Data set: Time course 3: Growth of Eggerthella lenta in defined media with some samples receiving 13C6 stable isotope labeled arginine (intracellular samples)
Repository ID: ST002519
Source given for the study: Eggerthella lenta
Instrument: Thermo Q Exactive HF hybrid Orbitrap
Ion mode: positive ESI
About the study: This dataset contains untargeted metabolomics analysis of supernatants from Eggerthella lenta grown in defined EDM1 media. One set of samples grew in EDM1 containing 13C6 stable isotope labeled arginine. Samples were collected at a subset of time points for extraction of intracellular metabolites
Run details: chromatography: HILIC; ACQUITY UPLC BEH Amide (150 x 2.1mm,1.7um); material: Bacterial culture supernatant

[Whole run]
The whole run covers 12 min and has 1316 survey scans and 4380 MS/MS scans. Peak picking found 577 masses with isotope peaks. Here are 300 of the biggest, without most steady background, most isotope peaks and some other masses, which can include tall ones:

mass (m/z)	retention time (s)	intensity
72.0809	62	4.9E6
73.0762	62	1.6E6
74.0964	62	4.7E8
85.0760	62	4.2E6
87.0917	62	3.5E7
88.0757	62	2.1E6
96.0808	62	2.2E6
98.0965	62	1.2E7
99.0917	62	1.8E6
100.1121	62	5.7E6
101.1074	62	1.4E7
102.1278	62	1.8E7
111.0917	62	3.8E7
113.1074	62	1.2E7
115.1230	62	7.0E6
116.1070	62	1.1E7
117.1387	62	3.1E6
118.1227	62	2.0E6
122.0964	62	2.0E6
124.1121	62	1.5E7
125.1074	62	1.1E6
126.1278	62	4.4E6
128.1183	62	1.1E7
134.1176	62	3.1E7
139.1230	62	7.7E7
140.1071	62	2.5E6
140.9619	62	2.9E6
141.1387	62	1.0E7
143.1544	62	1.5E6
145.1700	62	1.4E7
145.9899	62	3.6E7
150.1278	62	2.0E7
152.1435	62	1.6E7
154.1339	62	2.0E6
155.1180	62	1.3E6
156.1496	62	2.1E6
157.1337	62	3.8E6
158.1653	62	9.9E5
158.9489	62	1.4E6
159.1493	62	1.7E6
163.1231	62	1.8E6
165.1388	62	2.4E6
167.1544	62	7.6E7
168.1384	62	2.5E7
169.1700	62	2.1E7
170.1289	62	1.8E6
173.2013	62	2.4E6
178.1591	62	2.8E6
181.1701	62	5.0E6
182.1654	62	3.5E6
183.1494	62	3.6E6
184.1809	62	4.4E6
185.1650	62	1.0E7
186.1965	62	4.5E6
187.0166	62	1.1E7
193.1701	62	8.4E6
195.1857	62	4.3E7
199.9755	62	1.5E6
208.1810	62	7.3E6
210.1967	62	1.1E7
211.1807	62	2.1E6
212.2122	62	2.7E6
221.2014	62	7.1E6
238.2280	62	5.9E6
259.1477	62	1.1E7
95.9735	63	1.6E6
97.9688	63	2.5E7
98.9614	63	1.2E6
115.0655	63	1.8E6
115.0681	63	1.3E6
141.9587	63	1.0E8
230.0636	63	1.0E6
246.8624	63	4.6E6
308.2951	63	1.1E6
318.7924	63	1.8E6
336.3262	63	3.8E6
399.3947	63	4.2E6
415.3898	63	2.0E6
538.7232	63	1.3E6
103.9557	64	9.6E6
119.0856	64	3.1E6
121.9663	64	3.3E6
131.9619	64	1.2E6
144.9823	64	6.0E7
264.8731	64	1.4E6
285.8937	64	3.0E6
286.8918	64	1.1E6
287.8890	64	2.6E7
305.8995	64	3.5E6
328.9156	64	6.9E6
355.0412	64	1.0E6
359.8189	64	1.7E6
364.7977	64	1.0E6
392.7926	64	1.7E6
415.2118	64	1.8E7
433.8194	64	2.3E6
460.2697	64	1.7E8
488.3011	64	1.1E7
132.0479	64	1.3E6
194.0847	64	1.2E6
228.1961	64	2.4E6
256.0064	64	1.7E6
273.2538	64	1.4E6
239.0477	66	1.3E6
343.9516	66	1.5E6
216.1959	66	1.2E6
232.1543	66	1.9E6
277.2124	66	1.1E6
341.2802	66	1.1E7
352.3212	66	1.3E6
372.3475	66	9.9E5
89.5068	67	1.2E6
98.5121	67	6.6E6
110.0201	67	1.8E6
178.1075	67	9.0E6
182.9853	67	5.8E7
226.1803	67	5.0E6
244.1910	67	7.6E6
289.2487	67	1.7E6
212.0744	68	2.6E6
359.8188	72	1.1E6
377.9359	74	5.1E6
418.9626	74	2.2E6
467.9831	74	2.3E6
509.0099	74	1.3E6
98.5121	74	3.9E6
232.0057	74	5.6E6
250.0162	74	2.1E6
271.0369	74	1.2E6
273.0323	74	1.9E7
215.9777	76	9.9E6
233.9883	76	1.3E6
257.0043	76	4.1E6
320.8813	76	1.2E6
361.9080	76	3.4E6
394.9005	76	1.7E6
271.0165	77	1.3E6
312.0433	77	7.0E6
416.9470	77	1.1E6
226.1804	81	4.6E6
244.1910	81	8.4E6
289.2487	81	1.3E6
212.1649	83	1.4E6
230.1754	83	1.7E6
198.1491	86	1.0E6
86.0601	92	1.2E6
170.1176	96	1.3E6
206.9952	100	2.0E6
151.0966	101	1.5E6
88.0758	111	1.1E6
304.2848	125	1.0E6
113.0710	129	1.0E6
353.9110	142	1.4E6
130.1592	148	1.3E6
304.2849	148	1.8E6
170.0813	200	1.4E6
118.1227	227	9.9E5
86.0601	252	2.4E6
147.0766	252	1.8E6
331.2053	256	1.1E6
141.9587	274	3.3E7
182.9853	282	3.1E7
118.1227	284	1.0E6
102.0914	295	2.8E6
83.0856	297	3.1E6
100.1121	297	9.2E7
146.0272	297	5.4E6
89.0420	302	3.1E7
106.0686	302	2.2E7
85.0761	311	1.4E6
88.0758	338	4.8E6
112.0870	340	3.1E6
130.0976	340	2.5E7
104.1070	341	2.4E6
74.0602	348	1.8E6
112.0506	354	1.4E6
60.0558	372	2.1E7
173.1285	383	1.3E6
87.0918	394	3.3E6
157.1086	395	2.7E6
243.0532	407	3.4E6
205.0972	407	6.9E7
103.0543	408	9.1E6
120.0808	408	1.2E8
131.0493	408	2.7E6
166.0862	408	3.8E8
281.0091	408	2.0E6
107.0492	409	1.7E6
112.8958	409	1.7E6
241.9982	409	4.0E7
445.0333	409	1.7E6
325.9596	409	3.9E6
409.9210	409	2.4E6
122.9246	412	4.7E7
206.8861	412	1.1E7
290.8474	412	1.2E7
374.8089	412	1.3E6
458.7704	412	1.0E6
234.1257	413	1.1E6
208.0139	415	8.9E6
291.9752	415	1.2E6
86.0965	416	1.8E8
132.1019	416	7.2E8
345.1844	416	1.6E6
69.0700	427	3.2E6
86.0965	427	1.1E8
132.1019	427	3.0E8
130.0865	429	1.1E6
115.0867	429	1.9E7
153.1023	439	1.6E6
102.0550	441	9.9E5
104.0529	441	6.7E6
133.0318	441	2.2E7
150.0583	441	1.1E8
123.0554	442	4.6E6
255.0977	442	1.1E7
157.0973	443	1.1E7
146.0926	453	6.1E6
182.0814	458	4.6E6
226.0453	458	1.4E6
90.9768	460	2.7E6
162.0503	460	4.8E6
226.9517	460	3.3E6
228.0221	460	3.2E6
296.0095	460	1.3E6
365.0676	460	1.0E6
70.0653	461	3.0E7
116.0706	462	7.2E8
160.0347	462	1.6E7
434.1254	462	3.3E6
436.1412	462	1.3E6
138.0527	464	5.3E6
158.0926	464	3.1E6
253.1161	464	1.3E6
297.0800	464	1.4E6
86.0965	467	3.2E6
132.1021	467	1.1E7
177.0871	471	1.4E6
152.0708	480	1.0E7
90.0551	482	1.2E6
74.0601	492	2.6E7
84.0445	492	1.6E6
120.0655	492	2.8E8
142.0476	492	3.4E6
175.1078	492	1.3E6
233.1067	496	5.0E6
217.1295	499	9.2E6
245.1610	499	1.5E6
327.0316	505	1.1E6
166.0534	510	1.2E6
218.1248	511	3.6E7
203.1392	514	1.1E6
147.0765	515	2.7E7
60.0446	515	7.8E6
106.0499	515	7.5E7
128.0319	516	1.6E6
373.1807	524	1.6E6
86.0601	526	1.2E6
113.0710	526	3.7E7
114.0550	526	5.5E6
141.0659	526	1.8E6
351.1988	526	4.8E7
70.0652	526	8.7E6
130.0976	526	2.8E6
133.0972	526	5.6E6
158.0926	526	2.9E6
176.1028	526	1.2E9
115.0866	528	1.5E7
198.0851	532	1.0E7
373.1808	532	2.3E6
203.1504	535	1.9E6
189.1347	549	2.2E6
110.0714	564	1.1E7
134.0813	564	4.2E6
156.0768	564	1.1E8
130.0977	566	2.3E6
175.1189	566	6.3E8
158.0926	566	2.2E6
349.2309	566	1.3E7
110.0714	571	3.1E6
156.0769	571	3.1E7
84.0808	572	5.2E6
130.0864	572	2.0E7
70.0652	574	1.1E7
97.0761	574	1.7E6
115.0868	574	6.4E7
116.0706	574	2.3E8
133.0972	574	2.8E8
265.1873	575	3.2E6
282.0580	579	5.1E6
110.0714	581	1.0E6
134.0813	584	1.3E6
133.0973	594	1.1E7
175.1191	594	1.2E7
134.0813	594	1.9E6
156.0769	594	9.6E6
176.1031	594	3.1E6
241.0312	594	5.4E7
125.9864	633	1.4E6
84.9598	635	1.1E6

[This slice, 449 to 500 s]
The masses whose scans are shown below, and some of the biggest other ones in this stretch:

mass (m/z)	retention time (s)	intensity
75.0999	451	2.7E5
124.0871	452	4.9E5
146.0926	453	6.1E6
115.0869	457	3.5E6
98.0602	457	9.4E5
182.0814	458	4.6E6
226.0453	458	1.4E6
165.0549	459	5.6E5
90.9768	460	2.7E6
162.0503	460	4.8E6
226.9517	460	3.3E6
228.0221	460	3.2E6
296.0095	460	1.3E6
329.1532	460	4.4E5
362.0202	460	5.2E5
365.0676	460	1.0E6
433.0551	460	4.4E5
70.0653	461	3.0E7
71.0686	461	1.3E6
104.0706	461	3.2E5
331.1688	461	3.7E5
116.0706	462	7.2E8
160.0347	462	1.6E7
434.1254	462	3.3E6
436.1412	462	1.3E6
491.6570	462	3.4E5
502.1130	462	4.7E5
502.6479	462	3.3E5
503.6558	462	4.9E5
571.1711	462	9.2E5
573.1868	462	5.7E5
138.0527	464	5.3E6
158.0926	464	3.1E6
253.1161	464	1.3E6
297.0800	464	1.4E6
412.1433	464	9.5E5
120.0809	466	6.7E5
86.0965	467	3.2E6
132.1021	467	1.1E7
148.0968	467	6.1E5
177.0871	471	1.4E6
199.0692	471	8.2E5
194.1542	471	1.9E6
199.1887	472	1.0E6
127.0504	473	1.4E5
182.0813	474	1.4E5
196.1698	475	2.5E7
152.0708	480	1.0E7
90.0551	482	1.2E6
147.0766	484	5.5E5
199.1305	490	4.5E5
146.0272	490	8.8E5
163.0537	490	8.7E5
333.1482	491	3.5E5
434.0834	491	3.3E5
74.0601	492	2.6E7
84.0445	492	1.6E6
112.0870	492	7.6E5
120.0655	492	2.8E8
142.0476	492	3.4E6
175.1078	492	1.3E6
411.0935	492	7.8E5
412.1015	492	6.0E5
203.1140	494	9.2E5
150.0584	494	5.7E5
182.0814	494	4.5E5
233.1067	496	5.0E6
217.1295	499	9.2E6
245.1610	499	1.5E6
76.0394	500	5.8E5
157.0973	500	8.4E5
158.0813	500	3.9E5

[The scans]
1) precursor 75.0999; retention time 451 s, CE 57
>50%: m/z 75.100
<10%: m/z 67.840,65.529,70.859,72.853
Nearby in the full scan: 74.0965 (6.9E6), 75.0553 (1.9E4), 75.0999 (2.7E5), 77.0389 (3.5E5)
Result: Ion formula probably C4H12N+. The selected precursor is its M+1 isotope peak.

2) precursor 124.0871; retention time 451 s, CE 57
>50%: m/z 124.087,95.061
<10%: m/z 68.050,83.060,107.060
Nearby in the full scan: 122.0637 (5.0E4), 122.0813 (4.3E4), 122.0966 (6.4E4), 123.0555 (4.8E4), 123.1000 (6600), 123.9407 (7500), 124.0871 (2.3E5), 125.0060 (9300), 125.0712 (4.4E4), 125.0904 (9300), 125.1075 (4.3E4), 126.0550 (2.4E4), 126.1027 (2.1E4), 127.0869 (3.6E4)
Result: Ion C6H10N3+, likely [M+H]+ of C6H9N3; structure open.
Peak assignments:
- m/z 68.050 C4H6N+ (C2H4N2 lost)
- m/z 83.060 C4H7N2+ (C2H3N lost)
- m/z 95.061 C5H7N2+ (CH3N lost)
- m/z 107.060 C6H7N2+ (NH3 lost)
- m/z 124.087 C6H10N3+ precursor

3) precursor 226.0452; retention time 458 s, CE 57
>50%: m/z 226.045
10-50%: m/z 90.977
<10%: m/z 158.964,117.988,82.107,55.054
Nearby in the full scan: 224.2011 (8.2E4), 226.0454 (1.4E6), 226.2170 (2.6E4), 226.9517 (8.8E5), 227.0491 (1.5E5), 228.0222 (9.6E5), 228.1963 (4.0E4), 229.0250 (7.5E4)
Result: Likely inorganic or metal-containing ion.

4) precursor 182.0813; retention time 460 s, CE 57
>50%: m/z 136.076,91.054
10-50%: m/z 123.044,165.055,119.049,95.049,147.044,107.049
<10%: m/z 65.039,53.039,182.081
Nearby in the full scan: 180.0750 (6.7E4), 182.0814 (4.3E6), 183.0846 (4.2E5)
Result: [M+H]+ of Tyrosine (C9H11NO3); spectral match. NC(Cc1ccc(O)cc1)C(=O)O.
Peak assignments:
- m/z 65.039 C5H5+
- m/z 91.054 C7H7+ benzyl/tropylium
- m/z 95.049 C6H7O+ (C3H5NO2 lost)
- m/z 107.049 C7H7O+ hydroxybenzyl
- m/z 119.049 C8H7O+ (CH5NO2 lost)
- m/z 123.044 C7H7O2+ (C2H5NO lost)
- m/z 136.076 C8H10NO+ tyrosine immonium
- m/z 147.044 C9H7O2+ (H2O + NH3 lost)
- m/z 165.055 C9H9O3+ (NH3 lost)
- m/z 182.081 C9H12NO3+ precursor

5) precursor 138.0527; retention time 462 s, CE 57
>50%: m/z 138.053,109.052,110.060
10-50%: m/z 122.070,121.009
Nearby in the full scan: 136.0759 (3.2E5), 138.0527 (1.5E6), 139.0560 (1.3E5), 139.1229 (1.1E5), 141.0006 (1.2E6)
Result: Ion formula probably C5H9NNaO2+.

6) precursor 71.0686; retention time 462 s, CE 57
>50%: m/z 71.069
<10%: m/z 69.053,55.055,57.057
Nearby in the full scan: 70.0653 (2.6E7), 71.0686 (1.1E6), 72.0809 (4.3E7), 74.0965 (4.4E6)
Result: Composition C4H8N+; not identified further. The selected precursor is its M+1 isotope peak.

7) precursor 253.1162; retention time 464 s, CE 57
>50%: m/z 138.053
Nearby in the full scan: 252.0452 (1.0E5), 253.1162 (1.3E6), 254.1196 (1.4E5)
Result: Likely Proline, O=C(O)C1CCCN1 (C5H9NO2, [2M+Na]+). Class: Carboxylic acids and derivatives. Another ion of the same compound would help confirm this.
Peak assignments:
- m/z 138.053 C5H9NNaO2+

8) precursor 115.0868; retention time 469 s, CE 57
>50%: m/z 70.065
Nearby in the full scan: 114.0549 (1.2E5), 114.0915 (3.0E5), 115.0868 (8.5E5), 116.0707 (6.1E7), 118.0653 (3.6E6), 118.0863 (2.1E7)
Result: Composition C5H11N2O+; not identified further.
Candidates, with the chance of each:
- 3-aminopiperidin-2-one, NC1CCCNC1=O as [M+H]+ (34%)
- Ornithine, NCCCC(N)C(=O)O as [M+H-H2O]+ (28%)
- prolinamide, NC(=O)C1CCCN1 as [M+H]+ (7%)
- something else (31%)
Peak assignments:
- m/z 70.065 C4H8N+ (CH3NO lost)

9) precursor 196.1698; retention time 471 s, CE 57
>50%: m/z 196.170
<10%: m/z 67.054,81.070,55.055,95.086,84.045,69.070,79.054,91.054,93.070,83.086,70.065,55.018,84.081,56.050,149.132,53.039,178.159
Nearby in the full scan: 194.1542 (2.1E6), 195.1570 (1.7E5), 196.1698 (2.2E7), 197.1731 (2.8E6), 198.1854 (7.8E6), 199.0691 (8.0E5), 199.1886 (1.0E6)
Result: Composition C12H22NO+; not identified further.
Peak assignments:
- m/z 53.039 C4H5+
- m/z 55.018 C3H3O+
- m/z 55.055 C4H7+
- m/z 56.050 C3H6N+
- m/z 67.054 C5H7+
- m/z 69.070 C5H9+
- m/z 70.065 C4H8N+
- m/z 79.054 C6H7+
- m/z 81.070 C6H9+
- m/z 83.086 C6H11+
- m/z 84.045 C4H6NO+
- m/z 84.081 C5H10N+
- m/z 91.054 C7H7+
- m/z 93.070 C7H9+
- m/z 95.086 C7H11+
- m/z 149.132 C11H17+ (CH5NO lost)
- m/z 178.159 C12H20N+ (H2O lost)
- m/z 196.170 C12H22NO+ precursor

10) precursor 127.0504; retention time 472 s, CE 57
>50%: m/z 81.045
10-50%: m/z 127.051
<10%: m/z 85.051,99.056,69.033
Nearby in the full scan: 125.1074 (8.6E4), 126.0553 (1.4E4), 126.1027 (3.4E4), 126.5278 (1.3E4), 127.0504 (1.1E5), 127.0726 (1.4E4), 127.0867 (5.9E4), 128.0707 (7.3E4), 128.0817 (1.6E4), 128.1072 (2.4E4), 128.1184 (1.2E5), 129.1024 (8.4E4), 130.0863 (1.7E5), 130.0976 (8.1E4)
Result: Likely 4-imidazoleacetic acid, O=C(O)Cc1cnc[nH]1 (C5H6N2O2, [M+H]+). Class: Azoles.
Candidates for C5H6N2O2 [M+H]+, with the chance of each:
- 4-imidazoleacetic acid, O=C(O)Cc1cnc[nH]1 (77%)
- something else (23%)
Peak assignments:
- m/z 69.033 C4H5O+ (CH2N2O lost)
- m/z 81.045 C4H5N2+ (CH2O2 lost)
- m/z 99.056 C4H7N2O+ (CO lost)
- m/z 127.051 C5H7N2O2+ precursor

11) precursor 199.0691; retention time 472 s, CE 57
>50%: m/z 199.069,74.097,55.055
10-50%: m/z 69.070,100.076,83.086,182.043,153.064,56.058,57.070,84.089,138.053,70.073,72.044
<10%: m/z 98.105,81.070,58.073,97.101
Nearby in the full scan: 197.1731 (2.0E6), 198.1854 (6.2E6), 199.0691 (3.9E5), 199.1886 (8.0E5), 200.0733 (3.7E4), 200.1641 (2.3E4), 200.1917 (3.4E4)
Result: Ion C6H12N2NaO4+, likely [M+Na]+ of C6H12N2O4; structure open. Another ion of the same compound would help confirm this. The spectrum may be mixed.
Peak assignments:
- m/z 55.055 C4H7+
- m/z 57.070 C4H9+
- m/z 69.070 C5H9+
- m/z 72.044 C3H6NO+
- m/z 74.097 C4H12N+
- m/z 81.070 C6H9+
- m/z 83.086 C6H11+
- m/z 100.076 C5H10NO+ (CH2NNaO3 lost)
- m/z 138.053 C5H9NNaO2+ (CH3NO2 lost)
- m/z 153.064 C5H10N2NaO2+ (CH2O2 lost)
- m/z 182.043 C6H9NNaO4+ (NH3 lost)
- m/z 199.069 C6H12N2NaO4+ precursor

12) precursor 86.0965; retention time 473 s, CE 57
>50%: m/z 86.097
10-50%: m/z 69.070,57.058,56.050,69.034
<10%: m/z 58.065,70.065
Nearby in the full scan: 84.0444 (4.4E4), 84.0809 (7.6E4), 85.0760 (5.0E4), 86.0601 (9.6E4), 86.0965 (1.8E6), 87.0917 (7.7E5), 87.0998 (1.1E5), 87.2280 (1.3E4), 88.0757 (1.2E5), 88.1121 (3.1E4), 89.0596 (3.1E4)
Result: Composition C5H12N+; not identified further. May be an in-source fragment.
Peak assignments:
- m/z 56.050 C3H6N+ (C2H6 lost)
- m/z 58.065 C3H8N+ (C2H4 lost)
- m/z 69.070 C5H9+ (NH3 lost)
- m/z 70.065 C4H8N+ (CH4 lost)
- m/z 86.097 C5H12N+ precursor

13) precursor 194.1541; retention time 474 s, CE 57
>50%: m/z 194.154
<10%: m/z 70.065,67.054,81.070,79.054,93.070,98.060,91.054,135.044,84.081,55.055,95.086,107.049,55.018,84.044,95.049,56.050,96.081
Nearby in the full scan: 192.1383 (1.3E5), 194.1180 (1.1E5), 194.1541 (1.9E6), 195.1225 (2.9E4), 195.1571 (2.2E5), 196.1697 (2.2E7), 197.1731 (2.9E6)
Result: Ion C12H20NO+, likely [M+H]+ of C12H19NO; structure open.
Candidates for C12H19NO [M+H]+, with the chance of each:
- 1-azatricyclo[7.3.1.05,13]tridecan-2-one, O=C1CCC2CCCC3CCCN1C32 (15%)
- 4-methyl-9-azatricyclo[7.3.0.03,5]dodecan-8-one, CC1C2CCC(=O)N3CCCC3CC12 (6%)
- C=CCC1CCCC(=O)N2CCCC12 (5%)
- something else (74%)
Peak assignments:
- m/z 55.018 C3H3O+
- m/z 55.055 C4H7+
- m/z 56.050 C3H6N+
- m/z 67.054 C5H7+
- m/z 70.065 C4H8N+
- m/z 79.054 C6H7+
- m/z 81.070 C6H9+
- m/z 84.044 C4H6NO+
- m/z 84.081 C5H10N+
- m/z 91.054 C7H7+
- m/z 93.070 C7H9+
- m/z 95.049 C6H7O+ (C6H13N lost)
- m/z 95.086 C7H11+ (C5H9NO lost)
- m/z 96.081 C6H10N+ (C6H10O lost)
- m/z 98.060 C5H8NO+ (C7H12 lost)
- m/z 107.049 C7H7O+ (C5H13N lost)
- m/z 194.154 C12H20NO+ precursor

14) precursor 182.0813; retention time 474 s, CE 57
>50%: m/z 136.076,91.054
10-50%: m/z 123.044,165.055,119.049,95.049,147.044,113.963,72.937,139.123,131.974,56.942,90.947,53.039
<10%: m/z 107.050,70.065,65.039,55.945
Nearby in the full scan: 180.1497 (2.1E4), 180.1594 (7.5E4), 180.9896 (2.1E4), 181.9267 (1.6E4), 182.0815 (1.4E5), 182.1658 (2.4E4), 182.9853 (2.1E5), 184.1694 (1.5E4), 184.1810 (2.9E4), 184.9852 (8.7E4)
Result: [M+H]+ of C9H11NO3. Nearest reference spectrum Tyrosine, NC(Cc1ccc(O)cc1)C(=O)O; the fit is partial, so an isomer is as likely.
Peak assignments:
- m/z 53.039 C4H5+
- m/z 65.039 C5H5+
- m/z 91.054 C7H7+ (C2H5NO3 lost)
- m/z 95.049 C6H7O+ (C3H5NO2 lost)
- m/z 107.050 C7H7O+ (C2H5NO2 lost)
- m/z 119.049 C8H7O+ (CH5NO2 lost)
- m/z 123.044 C7H7O2+ (C2H5NO lost)
- m/z 136.076 C8H10NO+ (CH2O2 lost)
- m/z 147.044 C9H7O2+ (H2O + NH3 lost)
- m/z 165.055 C9H9O3+ (NH3 lost)

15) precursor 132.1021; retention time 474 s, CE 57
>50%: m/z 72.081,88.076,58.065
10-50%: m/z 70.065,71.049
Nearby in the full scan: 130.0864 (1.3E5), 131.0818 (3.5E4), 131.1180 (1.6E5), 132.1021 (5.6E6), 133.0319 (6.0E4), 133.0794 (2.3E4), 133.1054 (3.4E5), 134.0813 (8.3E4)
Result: Composition C6H14NO2+; not identified further.
Peak assignments:
- m/z 58.065 C3H8N+ (C3H6O2 lost)
- m/z 70.065 C4H8N+ (C2H6O2 lost)
- m/z 71.049 C4H7O+ (C2H7NO lost)
- m/z 72.081 C4H10N+ (C2H4O2 lost)
- m/z 88.076 C4H10NO+ (C2H4O lost)

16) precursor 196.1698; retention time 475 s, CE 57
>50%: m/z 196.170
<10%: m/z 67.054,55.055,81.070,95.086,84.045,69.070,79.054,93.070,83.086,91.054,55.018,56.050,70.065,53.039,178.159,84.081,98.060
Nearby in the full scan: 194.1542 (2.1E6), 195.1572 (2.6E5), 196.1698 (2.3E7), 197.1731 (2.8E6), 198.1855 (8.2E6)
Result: Ion C12H22NO+, likely [M+H]+ of C12H21NO; structure open.
Candidates for C12H21NO [M+H]+, with the chance of each:
- 5-[(E)-oct-1-enyl]pyrrolidin-2-one, CCCCCCC=CC1CCC(=O)N1 (16%)
- something else (84%)
Peak assignments:
- m/z 53.039 C4H5+
- m/z 55.018 C3H3O+
- m/z 55.055 C4H7+
- m/z 56.050 C3H6N+
- m/z 67.054 C5H7+
- m/z 69.070 C5H9+
- m/z 70.065 C4H8N+
- m/z 79.054 C6H7+
- m/z 81.070 C6H9+
- m/z 83.086 C6H11+
- m/z 84.045 C4H6NO+
- m/z 84.081 C5H10N+
- m/z 91.054 C7H7+
- m/z 93.070 C7H9+
- m/z 95.086 C7H11+
- m/z 98.060 C5H8NO+ (C7H14 lost)
- m/z 178.159 C12H20N+ (H2O lost)
- m/z 196.170 C12H22NO+ precursor

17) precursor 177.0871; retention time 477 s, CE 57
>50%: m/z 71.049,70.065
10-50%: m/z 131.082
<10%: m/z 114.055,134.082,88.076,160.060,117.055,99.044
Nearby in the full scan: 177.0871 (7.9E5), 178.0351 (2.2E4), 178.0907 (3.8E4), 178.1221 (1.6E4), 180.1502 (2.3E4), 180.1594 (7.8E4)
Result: Elutes with scan 11, and together they fit one molecule, C6H12N2O4, as [M+Na]+ there and [M+H]+ here. That would make the ion C6H13N2O4+.
Candidates for C6H12N2O4 [M+H]+, with the chance of each:
- NC(=O)OCCCC(N)C(=O)O (in silico) (14%)
- 5-(carbamoylamino)-2-hydroxypentanoic acid, NC(=O)NCCCC(O)C(=O)O (in silico) (9%)
- something else (77%)
Peak assignments:
- m/z 70.065 C4H8N+
- m/z 71.049 C4H7O+
- m/z 88.076 C4H10NO+ (C2H3NO3 lost)
- m/z 99.044 C5H7O2+ (CH6N2O2 lost)
- m/z 114.055 C5H8NO2+ (CH5NO2 lost)
- m/z 117.055 C5H9O3+ (CH4N2O lost)
- m/z 131.082 C5H11N2O2+ (CH2O2 lost)
- m/z 134.082 C5H12NO3+ (HNCO lost)
- m/z 160.060 C6H10NO4+ (NH3 lost)

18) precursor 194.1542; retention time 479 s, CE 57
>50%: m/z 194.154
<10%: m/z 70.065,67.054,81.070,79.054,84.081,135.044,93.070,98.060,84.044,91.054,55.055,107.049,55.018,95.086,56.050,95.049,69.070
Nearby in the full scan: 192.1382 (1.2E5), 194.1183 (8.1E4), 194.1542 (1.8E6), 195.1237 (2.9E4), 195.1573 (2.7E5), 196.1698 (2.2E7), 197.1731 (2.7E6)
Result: Ion C12H20NO+, likely [M+H]+ of C12H19NO; structure open.
Candidates for C12H19NO [M+H]+, with the chance of each:
- 1-azatricyclo[7.3.1.05,13]tridecan-2-one, O=C1CCC2CCCC3CCCN1C32 (15%)
- 4-methyl-9-azatricyclo[7.3.0.03,5]dodecan-8-one, CC1C2CCC(=O)N3CCCC3CC12 (6%)
- C=CCC1CCCC(=O)N2CCCC12 (5%)
- something else (74%)
Peak assignments:
- m/z 55.018 C3H3O+
- m/z 55.055 C4H7+
- m/z 56.050 C3H6N+
- m/z 67.054 C5H7+
- m/z 69.070 C5H9+
- m/z 70.065 C4H8N+
- m/z 79.054 C6H7+
- m/z 81.070 C6H9+
- m/z 84.044 C4H6NO+
- m/z 84.081 C5H10N+
- m/z 91.054 C7H7+
- m/z 93.070 C7H9+
- m/z 95.049 C6H7O+ (C6H13N lost)
- m/z 95.086 C7H11+ (C5H9NO lost)
- m/z 98.060 C5H8NO+ (C7H12 lost)
- m/z 107.049 C7H7O+ (C5H13N lost)
- m/z 194.154 C12H20NO+ precursor

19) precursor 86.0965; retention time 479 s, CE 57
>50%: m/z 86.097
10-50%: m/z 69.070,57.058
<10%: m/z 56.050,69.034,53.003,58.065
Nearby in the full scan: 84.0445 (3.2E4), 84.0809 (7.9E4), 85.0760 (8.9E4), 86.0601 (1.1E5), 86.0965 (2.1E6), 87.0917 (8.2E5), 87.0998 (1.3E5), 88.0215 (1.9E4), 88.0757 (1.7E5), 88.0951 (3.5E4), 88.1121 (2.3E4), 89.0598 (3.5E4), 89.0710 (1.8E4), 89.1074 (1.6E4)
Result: Composition C5H12N+; not identified further.
Peak assignments:
- m/z 56.050 C3H6N+ (C2H6 lost)
- m/z 58.065 C3H8N+ (C2H4 lost)
- m/z 69.070 C5H9+ (NH3 lost)
- m/z 86.097 C5H12N+ precursor

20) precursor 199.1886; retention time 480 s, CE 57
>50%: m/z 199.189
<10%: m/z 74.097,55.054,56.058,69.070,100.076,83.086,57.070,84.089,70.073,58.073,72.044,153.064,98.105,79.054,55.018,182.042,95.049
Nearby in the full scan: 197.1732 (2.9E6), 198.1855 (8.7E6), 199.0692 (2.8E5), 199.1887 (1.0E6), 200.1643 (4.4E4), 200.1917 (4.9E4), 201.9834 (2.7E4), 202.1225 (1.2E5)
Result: Low-mass fragments fit 74.097 C4H12N+. No confident formula. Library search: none.

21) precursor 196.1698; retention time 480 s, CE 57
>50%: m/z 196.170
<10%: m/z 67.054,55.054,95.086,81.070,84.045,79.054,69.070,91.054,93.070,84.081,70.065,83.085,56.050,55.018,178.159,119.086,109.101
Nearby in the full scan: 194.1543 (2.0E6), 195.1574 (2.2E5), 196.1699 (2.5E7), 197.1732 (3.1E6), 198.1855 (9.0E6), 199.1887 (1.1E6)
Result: Ion C12H22NO+, likely [M+H]+ of C12H21NO; structure open.
Candidates for C12H21NO [M+H]+, with the chance of each:
- 5-[(E)-oct-1-enyl]pyrrolidin-2-one, CCCCCCC=CC1CCC(=O)N1 (16%)
- something else (84%)
Peak assignments:
- m/z 55.018 C3H3O+
- m/z 55.054 C4H7+
- m/z 56.050 C3H6N+
- m/z 67.054 C5H7+
- m/z 69.070 C5H9+
- m/z 70.065 C4H8N+
- m/z 79.054 C6H7+
- m/z 81.070 C6H9+
- m/z 83.085 C6H11+
- m/z 84.045 C4H6NO+
- m/z 84.081 C5H10N+
- m/z 91.054 C7H7+
- m/z 93.070 C7H9+
- m/z 95.086 C7H11+
- m/z 109.101 C8H13+ (C4H9NO lost)
- m/z 119.086 C9H11+
- m/z 178.159 C12H20N+ (H2O lost)
- m/z 196.170 C12H22NO+ precursor

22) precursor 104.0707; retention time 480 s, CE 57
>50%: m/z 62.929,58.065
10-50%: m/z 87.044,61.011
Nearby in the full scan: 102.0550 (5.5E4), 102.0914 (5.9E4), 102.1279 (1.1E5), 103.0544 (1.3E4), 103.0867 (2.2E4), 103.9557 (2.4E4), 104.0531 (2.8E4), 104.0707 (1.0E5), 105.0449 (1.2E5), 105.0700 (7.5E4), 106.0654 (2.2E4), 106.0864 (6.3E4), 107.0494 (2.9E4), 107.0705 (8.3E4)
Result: Ion C4H10NO2+, likely [M+H]+ of C4H9NO2; structure open. Much of the strong signal is not assigned to this ion.

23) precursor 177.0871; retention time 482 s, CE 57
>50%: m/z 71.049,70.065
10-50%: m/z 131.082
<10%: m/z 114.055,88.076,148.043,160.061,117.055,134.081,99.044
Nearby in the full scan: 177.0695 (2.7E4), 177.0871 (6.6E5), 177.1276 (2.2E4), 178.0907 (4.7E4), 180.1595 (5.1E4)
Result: Comes out with scan 11, and the two masses fit one molecule, C6H12N2O4, as [M+Na]+ there and [M+H]+ here. So this ion is probably C6H13N2O4+.
Candidates for C6H12N2O4 [M+H]+, with the chance of each:
- NC(=O)OCCCC(N)C(=O)O (in silico) (14%)
- 5-(carbamoylamino)-2-hydroxypentanoic acid, NC(=O)NCCCC(O)C(=O)O (in silico) (9%)
- something else (77%)
Peak assignments:
- m/z 70.065 C4H8N+
- m/z 71.049 C4H7O+
- m/z 88.076 C4H10NO+ (C2H3NO3 lost)
- m/z 99.044 C5H7O2+ (CH6N2O2 lost)
- m/z 114.055 C5H8NO2+ (CH5NO2 lost)
- m/z 117.055 C5H9O3+ (CH4N2O lost)
- m/z 131.082 C5H11N2O2+ (CH2O2 lost)
- m/z 134.081 C5H12NO3+ (HNCO lost)
- m/z 160.061 C6H10NO4+ (NH3 lost)

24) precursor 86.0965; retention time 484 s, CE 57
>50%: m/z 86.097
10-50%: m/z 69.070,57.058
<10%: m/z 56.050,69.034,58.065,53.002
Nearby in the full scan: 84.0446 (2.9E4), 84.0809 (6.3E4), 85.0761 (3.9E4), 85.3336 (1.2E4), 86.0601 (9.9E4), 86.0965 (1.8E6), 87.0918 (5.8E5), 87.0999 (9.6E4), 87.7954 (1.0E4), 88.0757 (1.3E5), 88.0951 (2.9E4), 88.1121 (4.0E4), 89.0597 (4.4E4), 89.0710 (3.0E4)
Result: Composition C5H12N+; not identified further.
Peak assignments:
- m/z 56.050 C3H6N+ (C2H6 lost)
- m/z 58.065 C3H8N+ (C2H4 lost)
- m/z 69.070 C5H9+ (NH3 lost)
- m/z 86.097 C5H12N+ precursor

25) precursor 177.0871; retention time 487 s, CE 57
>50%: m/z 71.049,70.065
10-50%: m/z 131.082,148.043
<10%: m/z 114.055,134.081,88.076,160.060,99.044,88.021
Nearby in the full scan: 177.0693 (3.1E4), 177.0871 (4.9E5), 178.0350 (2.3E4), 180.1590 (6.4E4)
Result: This mass peaks at the same time as that of scan 11, and together they fit one molecule, C6H12N2O4, as [M+Na]+ there and [M+H]+ here. That would make the ion C6H13N2O4+.
Candidates for C6H12N2O4 [M+H]+, with the chance of each:
- NC(=O)OCCCC(N)C(=O)O (in silico) (14%)
- 5-(carbamoylamino)-2-hydroxypentanoic acid, NC(=O)NCCCC(O)C(=O)O (in silico) (9%)
- something else (77%)
Peak assignments:
- m/z 70.065 C4H8N+
- m/z 71.049 C4H7O+
- m/z 88.076 C4H10NO+ (C2H3NO3 lost)
- m/z 99.044 C5H7O2+ (CH6N2O2 lost)
- m/z 114.055 C5H8NO2+ (CH5NO2 lost)
- m/z 131.082 C5H11N2O2+ (CH2O2 lost)
- m/z 134.081 C5H12NO3+ (HNCO lost)
- m/z 160.060 C6H10NO4+ (NH3 lost)

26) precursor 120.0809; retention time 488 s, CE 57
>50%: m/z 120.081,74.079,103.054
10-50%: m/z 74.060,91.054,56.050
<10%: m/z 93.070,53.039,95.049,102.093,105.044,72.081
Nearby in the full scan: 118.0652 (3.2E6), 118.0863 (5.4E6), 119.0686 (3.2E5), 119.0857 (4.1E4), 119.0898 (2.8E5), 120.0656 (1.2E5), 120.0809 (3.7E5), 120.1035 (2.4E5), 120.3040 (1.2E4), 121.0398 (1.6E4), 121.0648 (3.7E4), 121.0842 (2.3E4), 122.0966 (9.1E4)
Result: Composition C8H10N+; not identified further. May be an in-source fragment. The spectrum may be mixed.
Peak assignments:
- m/z 53.039 C4H5+ (C4H5N lost)
- m/z 56.050 C3H6N+ (C5H4 lost)
- m/z 91.054 C7H7+ (CH3N lost)
- m/z 93.070 C7H9+ (HCN lost)
- m/z 103.054 C8H7+ (NH3 lost)
- m/z 120.081 C8H10N+ precursor

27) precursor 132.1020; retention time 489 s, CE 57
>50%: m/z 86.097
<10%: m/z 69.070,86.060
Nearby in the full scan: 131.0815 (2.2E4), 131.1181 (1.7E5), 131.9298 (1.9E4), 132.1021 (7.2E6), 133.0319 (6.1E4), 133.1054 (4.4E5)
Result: [M+H]+ of C6H13NO2; a weak lead is Isoleucine, CCC(C)C(N)C(=O)O or something close to it. Class: Carboxylic acids and derivatives.
Peak assignments:
- m/z 69.070 C5H9+ (CH5NO2 lost)
- m/z 86.060 C4H8NO+ (C2H6O lost)
- m/z 86.097 C5H12N+ (CH2O2 lost)

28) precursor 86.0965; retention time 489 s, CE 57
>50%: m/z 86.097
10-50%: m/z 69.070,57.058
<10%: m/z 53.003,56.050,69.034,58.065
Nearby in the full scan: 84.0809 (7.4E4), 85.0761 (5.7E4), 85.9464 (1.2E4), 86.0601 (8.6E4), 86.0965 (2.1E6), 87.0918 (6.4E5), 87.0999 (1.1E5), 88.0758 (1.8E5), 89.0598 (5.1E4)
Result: Comes out with scan 27, whose fragments include this mass, so it may be a piece formed before the scan. Without that clue: Composition C5H12N+; not identified further. May be an in-source fragment.
Peak assignments:
- m/z 56.050 C3H6N+ (C2H6 lost)
- m/z 58.065 C3H8N+ (C2H4 lost)
- m/z 69.070 C5H9+ (NH3 lost)
- m/z 86.097 C5H12N+ precursor

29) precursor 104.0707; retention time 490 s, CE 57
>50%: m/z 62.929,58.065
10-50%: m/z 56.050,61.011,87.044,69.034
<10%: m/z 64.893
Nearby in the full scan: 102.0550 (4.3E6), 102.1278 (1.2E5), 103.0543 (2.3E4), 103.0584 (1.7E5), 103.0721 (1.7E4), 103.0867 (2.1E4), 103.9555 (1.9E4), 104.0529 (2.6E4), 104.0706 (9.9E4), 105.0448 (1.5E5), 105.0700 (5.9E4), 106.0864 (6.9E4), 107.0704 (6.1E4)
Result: Ion C4H10NO2+, likely [M+H]+ of C4H9NO2; structure open.
Peak assignments:
- m/z 56.050 C3H6N+ (CH4O2 lost)
- m/z 58.065 C3H8N+ (CH2O2 lost)
- m/z 69.034 C4H5O+ (H2O + NH3 lost)
- m/z 87.044 C4H7O2+ (NH3 lost)

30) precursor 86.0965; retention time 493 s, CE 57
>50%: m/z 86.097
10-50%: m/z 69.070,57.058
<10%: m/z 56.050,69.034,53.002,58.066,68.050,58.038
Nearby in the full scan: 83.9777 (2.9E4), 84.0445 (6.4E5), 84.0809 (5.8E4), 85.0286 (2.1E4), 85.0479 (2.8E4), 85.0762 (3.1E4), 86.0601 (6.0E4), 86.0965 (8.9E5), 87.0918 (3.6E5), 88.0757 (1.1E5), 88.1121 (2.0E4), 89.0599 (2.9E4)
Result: Comes out with scan 27, which has this ion among its fragments, so it may be a piece formed before the scan. From this scan alone: Composition C5H12N+; not identified further.
Peak assignments:
- m/z 56.050 C3H6N+ (C2H6 lost)
- m/z 58.066 C3H8N+ (C2H4 lost)
- m/z 69.070 C5H9+ (NH3 lost)
- m/z 86.097 C5H12N+ precursor

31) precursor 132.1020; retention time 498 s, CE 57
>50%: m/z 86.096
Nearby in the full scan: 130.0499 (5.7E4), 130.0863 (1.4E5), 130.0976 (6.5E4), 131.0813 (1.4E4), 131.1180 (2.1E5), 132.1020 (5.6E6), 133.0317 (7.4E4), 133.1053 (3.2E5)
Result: Ion C6H14NO2+, likely [M+H]+ of C6H13NO2; structure open.
Peak assignments:
- m/z 86.096 C5H12N+ (CH2O2 lost)

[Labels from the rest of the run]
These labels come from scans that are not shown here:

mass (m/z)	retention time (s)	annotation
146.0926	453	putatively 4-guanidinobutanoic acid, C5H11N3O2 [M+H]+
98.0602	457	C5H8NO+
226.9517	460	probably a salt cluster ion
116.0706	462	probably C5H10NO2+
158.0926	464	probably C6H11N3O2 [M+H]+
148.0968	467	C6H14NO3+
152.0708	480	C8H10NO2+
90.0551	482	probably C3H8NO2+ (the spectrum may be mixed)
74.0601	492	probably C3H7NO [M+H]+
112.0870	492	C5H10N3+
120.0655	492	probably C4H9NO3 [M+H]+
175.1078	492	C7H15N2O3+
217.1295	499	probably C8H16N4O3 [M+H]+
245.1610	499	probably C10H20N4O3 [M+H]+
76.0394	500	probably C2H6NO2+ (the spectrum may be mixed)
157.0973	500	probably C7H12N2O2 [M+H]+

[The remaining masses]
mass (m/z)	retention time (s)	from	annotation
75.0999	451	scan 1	perhaps an isotope peak of C4H12N+
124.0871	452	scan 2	probably C6H9N3 [M+H]+
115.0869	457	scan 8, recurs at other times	C5H11N2O+ (perhaps background, or a peak's tail)
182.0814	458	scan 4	putatively Tyrosine, C9H11NO3 [M+H]+
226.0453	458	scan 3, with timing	probably [M+2Na-H]+ of the molecule that gives 182.0814 (putatively Tyrosine)
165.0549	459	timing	probably [M+H-NH3]+ of the molecule that gives 182.0814 (putatively Tyrosine)
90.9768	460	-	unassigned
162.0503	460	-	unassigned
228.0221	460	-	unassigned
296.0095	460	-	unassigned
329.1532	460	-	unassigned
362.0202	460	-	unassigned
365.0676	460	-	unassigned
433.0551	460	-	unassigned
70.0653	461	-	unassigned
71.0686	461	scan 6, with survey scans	probably an isotope peak of 70.0653
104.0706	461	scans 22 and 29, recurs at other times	probably C4H9NO2 [M+H]+ (the spectrum may be mixed) (perhaps background, or a peak's tail)
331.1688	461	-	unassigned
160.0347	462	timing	probably [M+2Na-H]+ of the molecule that gives 116.0706 (C5H9NO2)
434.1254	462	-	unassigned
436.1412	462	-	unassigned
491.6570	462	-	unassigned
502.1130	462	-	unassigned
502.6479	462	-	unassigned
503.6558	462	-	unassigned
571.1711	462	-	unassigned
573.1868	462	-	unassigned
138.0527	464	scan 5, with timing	probably [M+Na]+ of the molecule that gives 253.1161 (likely Proline)
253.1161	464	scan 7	likely Proline, C5H9NO2 [2M+Na]+
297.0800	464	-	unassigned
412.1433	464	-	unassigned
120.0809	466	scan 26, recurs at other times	probably C8H10N+ (the spectrum may be mixed) (perhaps background, or a peak's tail)
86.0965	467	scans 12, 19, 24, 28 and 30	C5H12N+
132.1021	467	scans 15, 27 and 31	tentatively Isoleucine or an isomer, C6H13NO2 [M+H]+
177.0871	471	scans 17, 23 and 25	probably C6H12N2O4 [M+H]+
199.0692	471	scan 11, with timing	probably [M+Na]+ of the molecule that gives 177.0871 (C6H12N2O4)
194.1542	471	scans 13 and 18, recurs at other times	probably C12H19NO [M+H]+ (perhaps background, or a peak's tail)
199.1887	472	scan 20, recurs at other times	unassigned (perhaps background, or a peak's tail)
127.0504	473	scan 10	likely 4-imidazoleacetic acid, C5H6N2O2 [M+H]+
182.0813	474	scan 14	tentatively Tyrosine or an isomer, C9H11NO3 [M+H]+
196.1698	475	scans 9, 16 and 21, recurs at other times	probably C12H21NO [M+H]+ (perhaps background, or a peak's tail)
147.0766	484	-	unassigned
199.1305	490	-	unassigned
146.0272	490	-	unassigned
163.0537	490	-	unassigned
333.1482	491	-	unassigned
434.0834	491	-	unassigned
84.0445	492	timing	probably [M+H-2H2O]+ of the molecule that gives 120.0655 (C4H9NO3)
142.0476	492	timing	probably [M+Na]+ of the molecule that gives 120.0655 (C4H9NO3)
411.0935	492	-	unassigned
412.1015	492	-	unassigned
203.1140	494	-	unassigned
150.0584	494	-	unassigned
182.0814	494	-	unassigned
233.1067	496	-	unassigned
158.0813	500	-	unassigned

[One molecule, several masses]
- At 458 s, 3 masses probably come from one molecule, putatively Tyrosine (C9H11NO3): 182.0814 [M+H]+, 226.0453 [M+2Na-H]+ and 165.0549 [M+H-NH3]+.
- At 462 s, 2 masses probably come from one molecule, C5H9NO2: 116.0706 [M+H]+ and 160.0347 [M+2Na-H]+.
- At 464 s, 2 masses probably come from one molecule, likely Proline (C5H9NO2): 253.1161 [2M+Na]+ and 138.0527 [M+Na]+.
- At 471 s, 2 masses probably come from one molecule, C6H12N2O4: 177.0871 [M+H]+ and 199.0692 [M+Na]+.
- At 492 s, 3 masses probably come from one molecule, C4H9NO3: 120.0655 [M+H]+, 142.0476 [M+Na]+ and 84.0445 [M+H-2H2O]+.